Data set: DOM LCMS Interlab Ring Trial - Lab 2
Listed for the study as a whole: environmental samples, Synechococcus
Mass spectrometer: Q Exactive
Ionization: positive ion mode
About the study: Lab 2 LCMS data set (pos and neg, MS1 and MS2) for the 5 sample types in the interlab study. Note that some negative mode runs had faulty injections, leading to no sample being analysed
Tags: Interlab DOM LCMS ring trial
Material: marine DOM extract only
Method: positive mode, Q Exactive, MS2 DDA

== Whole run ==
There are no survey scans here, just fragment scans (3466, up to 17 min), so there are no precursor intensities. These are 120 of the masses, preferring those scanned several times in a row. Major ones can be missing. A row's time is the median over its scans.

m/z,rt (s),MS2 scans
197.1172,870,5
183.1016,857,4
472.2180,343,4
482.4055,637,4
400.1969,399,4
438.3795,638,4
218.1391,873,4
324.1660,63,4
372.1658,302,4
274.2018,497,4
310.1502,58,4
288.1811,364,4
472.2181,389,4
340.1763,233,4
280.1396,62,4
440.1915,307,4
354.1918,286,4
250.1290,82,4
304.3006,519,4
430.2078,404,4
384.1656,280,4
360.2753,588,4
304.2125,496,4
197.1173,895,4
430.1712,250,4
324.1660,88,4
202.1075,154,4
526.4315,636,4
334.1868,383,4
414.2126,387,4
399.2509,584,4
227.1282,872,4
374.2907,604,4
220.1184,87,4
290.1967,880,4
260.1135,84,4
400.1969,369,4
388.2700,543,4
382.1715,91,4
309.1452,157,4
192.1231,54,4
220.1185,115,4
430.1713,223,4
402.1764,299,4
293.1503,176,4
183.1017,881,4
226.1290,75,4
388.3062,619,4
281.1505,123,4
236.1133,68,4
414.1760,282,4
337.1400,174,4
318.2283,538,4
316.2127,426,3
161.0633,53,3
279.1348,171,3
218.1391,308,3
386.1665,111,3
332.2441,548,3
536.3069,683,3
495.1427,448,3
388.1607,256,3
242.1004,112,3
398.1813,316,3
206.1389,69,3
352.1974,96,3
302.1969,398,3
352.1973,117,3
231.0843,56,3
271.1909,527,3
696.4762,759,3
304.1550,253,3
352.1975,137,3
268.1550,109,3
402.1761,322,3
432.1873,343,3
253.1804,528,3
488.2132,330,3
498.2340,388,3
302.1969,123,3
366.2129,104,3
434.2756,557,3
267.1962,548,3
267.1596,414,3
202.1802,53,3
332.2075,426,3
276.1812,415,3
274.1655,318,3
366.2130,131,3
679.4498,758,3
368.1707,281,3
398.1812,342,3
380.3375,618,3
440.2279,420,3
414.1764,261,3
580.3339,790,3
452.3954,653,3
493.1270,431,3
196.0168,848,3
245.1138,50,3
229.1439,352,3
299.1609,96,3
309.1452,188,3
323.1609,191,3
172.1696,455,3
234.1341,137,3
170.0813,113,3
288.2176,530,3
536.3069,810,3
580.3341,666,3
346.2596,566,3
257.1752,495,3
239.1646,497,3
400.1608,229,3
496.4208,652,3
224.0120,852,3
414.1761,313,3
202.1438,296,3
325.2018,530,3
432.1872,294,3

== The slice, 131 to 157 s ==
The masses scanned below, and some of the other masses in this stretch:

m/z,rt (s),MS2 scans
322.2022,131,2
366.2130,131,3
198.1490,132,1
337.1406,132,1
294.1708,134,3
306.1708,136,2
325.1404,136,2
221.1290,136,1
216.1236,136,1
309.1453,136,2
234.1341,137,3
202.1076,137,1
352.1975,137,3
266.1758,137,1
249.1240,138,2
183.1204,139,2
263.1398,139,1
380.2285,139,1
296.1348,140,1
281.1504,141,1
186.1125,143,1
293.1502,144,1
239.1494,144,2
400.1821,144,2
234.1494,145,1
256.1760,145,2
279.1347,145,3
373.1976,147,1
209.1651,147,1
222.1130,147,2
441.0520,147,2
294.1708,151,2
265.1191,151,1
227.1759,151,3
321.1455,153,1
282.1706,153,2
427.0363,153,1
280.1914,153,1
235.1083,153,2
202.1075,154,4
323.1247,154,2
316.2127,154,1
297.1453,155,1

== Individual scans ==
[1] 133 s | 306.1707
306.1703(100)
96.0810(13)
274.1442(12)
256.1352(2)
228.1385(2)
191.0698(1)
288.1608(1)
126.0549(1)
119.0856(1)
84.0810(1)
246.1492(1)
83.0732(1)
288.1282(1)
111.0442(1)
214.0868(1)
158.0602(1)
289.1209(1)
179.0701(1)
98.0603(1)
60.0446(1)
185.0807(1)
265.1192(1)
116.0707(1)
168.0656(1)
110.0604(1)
Likely formula C17H23NO4 ([M+H]+, ion C17H24NO4+).
Possible structures for C17H23NO4 [M+H]+ (probability):
  0.19 COC1CC=C2CCN3CCCC4(O)COC(=O)C=C4C23C1
  0.81 other

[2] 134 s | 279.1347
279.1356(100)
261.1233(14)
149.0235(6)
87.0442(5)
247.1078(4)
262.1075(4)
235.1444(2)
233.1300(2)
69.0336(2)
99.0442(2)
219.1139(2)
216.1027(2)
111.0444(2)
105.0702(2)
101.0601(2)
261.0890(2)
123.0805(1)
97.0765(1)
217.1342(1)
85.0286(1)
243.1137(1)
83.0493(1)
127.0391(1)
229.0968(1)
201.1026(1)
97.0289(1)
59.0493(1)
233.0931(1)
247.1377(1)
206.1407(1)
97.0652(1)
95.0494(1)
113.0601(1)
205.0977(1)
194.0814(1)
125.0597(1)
Assigned product ions: 261.1233 C14H17N2O3+, 149.0235 C8H5O3+. Likely formula C14H18N2O4 ([M+H]+, ion C14H19N2O4+).

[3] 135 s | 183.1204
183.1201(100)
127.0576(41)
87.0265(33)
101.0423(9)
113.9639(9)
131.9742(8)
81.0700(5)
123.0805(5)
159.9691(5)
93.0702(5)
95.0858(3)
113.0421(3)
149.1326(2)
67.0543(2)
Assigned product ions: 127.0576 C7H11S+, 87.0265 C4H7S+. Best ion formula, uncertain: C11H19S+.

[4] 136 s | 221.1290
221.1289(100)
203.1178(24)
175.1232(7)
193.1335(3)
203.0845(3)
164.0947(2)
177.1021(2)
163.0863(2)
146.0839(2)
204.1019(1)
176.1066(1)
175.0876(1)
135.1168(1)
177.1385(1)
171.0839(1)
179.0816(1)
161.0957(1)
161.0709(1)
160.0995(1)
Fragments: 203.1178 C12H15N2O+, 193.1335 C11H17N2O+, 177.1021 C10H13N2O+, 175.1232 C11H15N2+. The ion is C12H17N2O2+.

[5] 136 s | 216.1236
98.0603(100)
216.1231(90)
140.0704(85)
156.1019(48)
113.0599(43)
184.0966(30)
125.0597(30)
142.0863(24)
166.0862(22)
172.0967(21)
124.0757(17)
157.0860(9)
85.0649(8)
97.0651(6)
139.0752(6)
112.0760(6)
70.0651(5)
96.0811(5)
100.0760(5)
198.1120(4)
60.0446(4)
The ion is C10H18NO4+.

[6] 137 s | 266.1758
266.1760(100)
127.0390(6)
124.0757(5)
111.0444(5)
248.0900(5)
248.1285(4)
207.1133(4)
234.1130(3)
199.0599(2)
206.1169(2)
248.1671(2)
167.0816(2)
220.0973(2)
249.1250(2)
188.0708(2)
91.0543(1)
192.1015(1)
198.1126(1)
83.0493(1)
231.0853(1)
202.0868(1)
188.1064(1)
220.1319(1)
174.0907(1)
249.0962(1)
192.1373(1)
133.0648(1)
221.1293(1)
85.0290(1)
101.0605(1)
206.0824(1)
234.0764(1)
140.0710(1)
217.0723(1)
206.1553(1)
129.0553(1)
Likely formula C15H23NO3 ([M+H]+, ion C15H24NO3+).

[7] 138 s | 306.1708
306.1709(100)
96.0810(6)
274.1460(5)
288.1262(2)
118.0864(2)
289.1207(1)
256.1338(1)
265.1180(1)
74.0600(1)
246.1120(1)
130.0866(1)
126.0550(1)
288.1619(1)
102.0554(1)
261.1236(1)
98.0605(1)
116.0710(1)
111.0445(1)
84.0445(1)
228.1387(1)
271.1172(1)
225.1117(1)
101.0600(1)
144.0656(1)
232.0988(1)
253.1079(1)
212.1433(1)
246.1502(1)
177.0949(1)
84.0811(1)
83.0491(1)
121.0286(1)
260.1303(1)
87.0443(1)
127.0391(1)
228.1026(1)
Best ion formula, uncertain: C17H24NO4+.

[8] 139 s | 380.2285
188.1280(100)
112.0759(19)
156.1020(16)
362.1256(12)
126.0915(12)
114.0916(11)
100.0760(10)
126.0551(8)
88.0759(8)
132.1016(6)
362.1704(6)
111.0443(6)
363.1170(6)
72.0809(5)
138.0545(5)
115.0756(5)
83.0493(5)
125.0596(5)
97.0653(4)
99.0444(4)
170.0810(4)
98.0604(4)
Assigned product ions: 188.1280 C9H18NO3+, 112.0759 C6H10NO+. The ion is C17H34NO8+.

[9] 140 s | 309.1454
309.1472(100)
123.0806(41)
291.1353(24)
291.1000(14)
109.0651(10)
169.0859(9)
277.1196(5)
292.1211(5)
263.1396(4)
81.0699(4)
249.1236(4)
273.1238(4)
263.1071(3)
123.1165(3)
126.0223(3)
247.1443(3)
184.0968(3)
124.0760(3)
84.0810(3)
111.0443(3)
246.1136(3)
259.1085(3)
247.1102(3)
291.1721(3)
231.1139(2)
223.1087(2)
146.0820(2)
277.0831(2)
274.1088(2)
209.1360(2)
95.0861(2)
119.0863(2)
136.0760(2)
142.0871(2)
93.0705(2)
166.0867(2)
Precursor loses H2O to 291.1353, CH4O to 277.1196, CH2O2 to 263.1396, C2H4O2 to 249.1236. Small ions: 124.0760 C7H10NO+, 123.1165 C9H15+, 109.0651 C7H9O+, 84.0810 C5H10N+, 81.0699 C6H9+.

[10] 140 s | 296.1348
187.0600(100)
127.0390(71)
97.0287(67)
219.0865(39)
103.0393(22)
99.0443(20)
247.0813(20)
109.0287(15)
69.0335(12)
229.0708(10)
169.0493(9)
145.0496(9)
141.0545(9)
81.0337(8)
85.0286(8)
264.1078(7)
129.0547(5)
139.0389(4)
Peaks explained: 219.0865 C9H15O6+, 187.0600 C8H11O5+, 127.0390 C6H7O3+, 97.0287 C5H5O2+. Likely formula C11H18O8 ([M+NH4]+, ion C11H22NO8+).

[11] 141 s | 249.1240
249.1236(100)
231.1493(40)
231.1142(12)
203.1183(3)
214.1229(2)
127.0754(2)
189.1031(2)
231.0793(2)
Fragments: 203.1183 C12H15N2O+, 189.1031 C11H13N2O+, 127.0754 C7H11O2+. The ion is C13H17N2O3+.

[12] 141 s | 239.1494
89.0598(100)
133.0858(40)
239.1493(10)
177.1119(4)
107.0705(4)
The ion is C10H23O6+. Class: Organooxygen compounds.

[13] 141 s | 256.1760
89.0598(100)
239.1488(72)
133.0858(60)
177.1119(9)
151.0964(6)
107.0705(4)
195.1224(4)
Best structure, with high confidence: pentaethylene glycol, OCCOCCOCCOCCOCCO (C10H22O6, [M+NH4]+). Class: Organooxygen compounds.
Possible structures for C10H22O6 [M+NH4]+ (probability):
  0.91 pentaethylene glycol, OCCOCCOCCOCCOCCO
  0.09 other

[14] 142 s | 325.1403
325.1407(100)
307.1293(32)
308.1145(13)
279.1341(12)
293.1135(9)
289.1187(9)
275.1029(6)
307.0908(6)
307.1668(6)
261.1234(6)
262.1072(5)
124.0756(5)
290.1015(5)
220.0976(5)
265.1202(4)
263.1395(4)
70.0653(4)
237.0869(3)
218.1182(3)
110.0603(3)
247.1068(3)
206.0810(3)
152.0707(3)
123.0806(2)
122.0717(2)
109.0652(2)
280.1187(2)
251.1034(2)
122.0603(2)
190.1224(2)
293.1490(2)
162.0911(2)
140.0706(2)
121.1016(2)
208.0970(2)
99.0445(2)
Likely formula C15H20N2O6 ([M+H]+, ion C15H21N2O6+).

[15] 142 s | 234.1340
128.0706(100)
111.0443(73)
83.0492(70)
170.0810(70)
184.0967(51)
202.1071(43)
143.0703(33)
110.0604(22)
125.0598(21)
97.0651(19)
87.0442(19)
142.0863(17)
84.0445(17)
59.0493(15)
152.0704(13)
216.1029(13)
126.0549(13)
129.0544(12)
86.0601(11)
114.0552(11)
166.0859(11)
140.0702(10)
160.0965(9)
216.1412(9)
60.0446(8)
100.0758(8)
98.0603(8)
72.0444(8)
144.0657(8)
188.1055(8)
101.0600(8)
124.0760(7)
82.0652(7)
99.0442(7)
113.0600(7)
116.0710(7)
Likely formula C10H19NO5 ([M+H]+, ion C10H20NO5+). Class: Organooxygen compounds.

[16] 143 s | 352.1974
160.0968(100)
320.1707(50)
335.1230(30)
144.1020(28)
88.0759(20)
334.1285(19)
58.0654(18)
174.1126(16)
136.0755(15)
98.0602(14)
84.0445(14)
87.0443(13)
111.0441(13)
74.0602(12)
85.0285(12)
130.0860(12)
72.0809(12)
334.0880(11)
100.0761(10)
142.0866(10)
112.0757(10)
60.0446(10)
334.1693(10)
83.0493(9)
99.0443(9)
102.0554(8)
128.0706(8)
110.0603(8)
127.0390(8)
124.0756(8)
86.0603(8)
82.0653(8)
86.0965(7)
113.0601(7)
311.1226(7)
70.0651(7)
Fragment formulas: 320.1707 C14H26NO7+, 174.1126 C8H16NO3+, 160.0968 C7H14NO3+, 144.1020 C7H14NO2+, 88.0759 C4H10NO+, 58.0654 C3H8N+. Likely formula C15H29NO8 ([M+H]+, ion C15H30NO8+).

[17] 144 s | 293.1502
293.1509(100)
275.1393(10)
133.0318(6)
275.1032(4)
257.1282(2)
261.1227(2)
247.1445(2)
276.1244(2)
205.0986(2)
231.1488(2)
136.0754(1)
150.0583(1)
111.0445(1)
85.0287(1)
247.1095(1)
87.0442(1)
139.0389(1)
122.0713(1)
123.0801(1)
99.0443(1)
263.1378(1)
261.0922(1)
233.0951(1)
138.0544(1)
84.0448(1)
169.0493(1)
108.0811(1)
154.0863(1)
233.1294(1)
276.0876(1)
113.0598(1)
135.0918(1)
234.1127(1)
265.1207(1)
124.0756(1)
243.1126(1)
Assigned product ions: 275.1393 C15H19N2O3+, 261.1227 C14H17N2O3+, 257.1282 C15H17N2O2+, 247.1445 C14H19N2O2+. Likely formula C15H20N2O4 ([M+H]+, ion C15H21N2O4+).

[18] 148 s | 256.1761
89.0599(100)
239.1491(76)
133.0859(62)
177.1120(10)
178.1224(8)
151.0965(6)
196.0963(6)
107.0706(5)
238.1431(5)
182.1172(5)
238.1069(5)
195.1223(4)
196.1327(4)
[M+NH4]+ of C10H22O6, probably pentaethylene glycol, OCCOCCOCCOCCOCCO. Class: Organooxygen compounds.
Possible structures for C10H22O6 [M+NH4]+ (probability):
  0.89 pentaethylene glycol, OCCOCCOCCOCCOCCO
  0.11 other

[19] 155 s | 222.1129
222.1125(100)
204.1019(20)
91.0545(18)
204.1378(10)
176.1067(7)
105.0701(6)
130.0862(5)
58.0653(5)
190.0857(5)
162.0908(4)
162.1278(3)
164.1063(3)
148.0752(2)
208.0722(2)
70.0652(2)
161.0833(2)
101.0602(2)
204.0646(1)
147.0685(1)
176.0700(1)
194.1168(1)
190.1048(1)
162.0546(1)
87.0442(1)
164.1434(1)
Fragments: 204.1019 C12H14NO2+, 176.1067 C11H14NO+, 91.0545 C7H7+. Likely formula C12H15NO3 ([M+H]+, ion C12H16NO3+).

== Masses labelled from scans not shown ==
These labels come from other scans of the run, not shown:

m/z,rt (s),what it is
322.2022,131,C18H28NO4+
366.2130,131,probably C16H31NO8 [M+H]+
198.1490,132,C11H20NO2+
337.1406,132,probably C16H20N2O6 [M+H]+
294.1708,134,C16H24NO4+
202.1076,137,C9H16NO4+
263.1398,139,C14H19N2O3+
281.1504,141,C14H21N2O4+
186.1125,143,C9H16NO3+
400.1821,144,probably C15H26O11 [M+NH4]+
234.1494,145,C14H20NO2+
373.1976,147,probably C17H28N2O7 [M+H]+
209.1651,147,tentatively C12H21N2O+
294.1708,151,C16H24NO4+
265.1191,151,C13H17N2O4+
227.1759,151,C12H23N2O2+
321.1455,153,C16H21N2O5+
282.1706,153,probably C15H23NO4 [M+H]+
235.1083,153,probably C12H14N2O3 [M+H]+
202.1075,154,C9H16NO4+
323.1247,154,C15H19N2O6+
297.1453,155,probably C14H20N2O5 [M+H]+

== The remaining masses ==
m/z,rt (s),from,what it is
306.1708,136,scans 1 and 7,probably C17H23NO4 [M+H]+
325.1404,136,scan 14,probably C15H20N2O6 [M+H]+
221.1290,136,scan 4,C12H17N2O2+
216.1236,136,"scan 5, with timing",probably [M+H-H2O]+ of the molecule that gives 234.1341 (C10H19NO5)
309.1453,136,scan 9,unlabelled
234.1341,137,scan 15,probably C10H19NO5 [M+H]+
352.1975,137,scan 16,"probably C15H29NO8 [M+H]+, in a PEG-type series, so probably a contaminant"
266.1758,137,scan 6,probably C15H23NO3 [M+H]+
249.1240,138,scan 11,probably C13H17N2O3+
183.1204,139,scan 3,tentatively C11H19S+
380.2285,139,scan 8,C17H34NO8+
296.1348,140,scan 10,probably C11H18O8 [M+NH4]+
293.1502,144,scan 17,probably C15H20N2O4 [M+H]+
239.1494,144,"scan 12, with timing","probably [M+H]+ of the molecule that gives 256.1760 (pentaethylene glycol), usually a lab contaminant"
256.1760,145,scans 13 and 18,"pentaethylene glycol, C10H22O6 [M+NH4]+, usually a lab contaminant"
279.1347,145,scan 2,probably C14H18N2O4 [M+H]+
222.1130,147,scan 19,probably C12H15NO3 [M+H]+
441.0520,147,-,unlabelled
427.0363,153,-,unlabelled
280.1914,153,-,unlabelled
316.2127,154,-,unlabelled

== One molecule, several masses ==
- At 137 s, 2 masses probably come from one molecule, C10H19NO5: 234.1341 [M+H]+ and 216.1236 [M+H-H2O]+.
- At 145 s, 2 masses probably come from one molecule, pentaethylene glycol (C10H22O6), usually a lab contaminant: 256.1760 [M+NH4]+ and 239.1494 [M+H]+.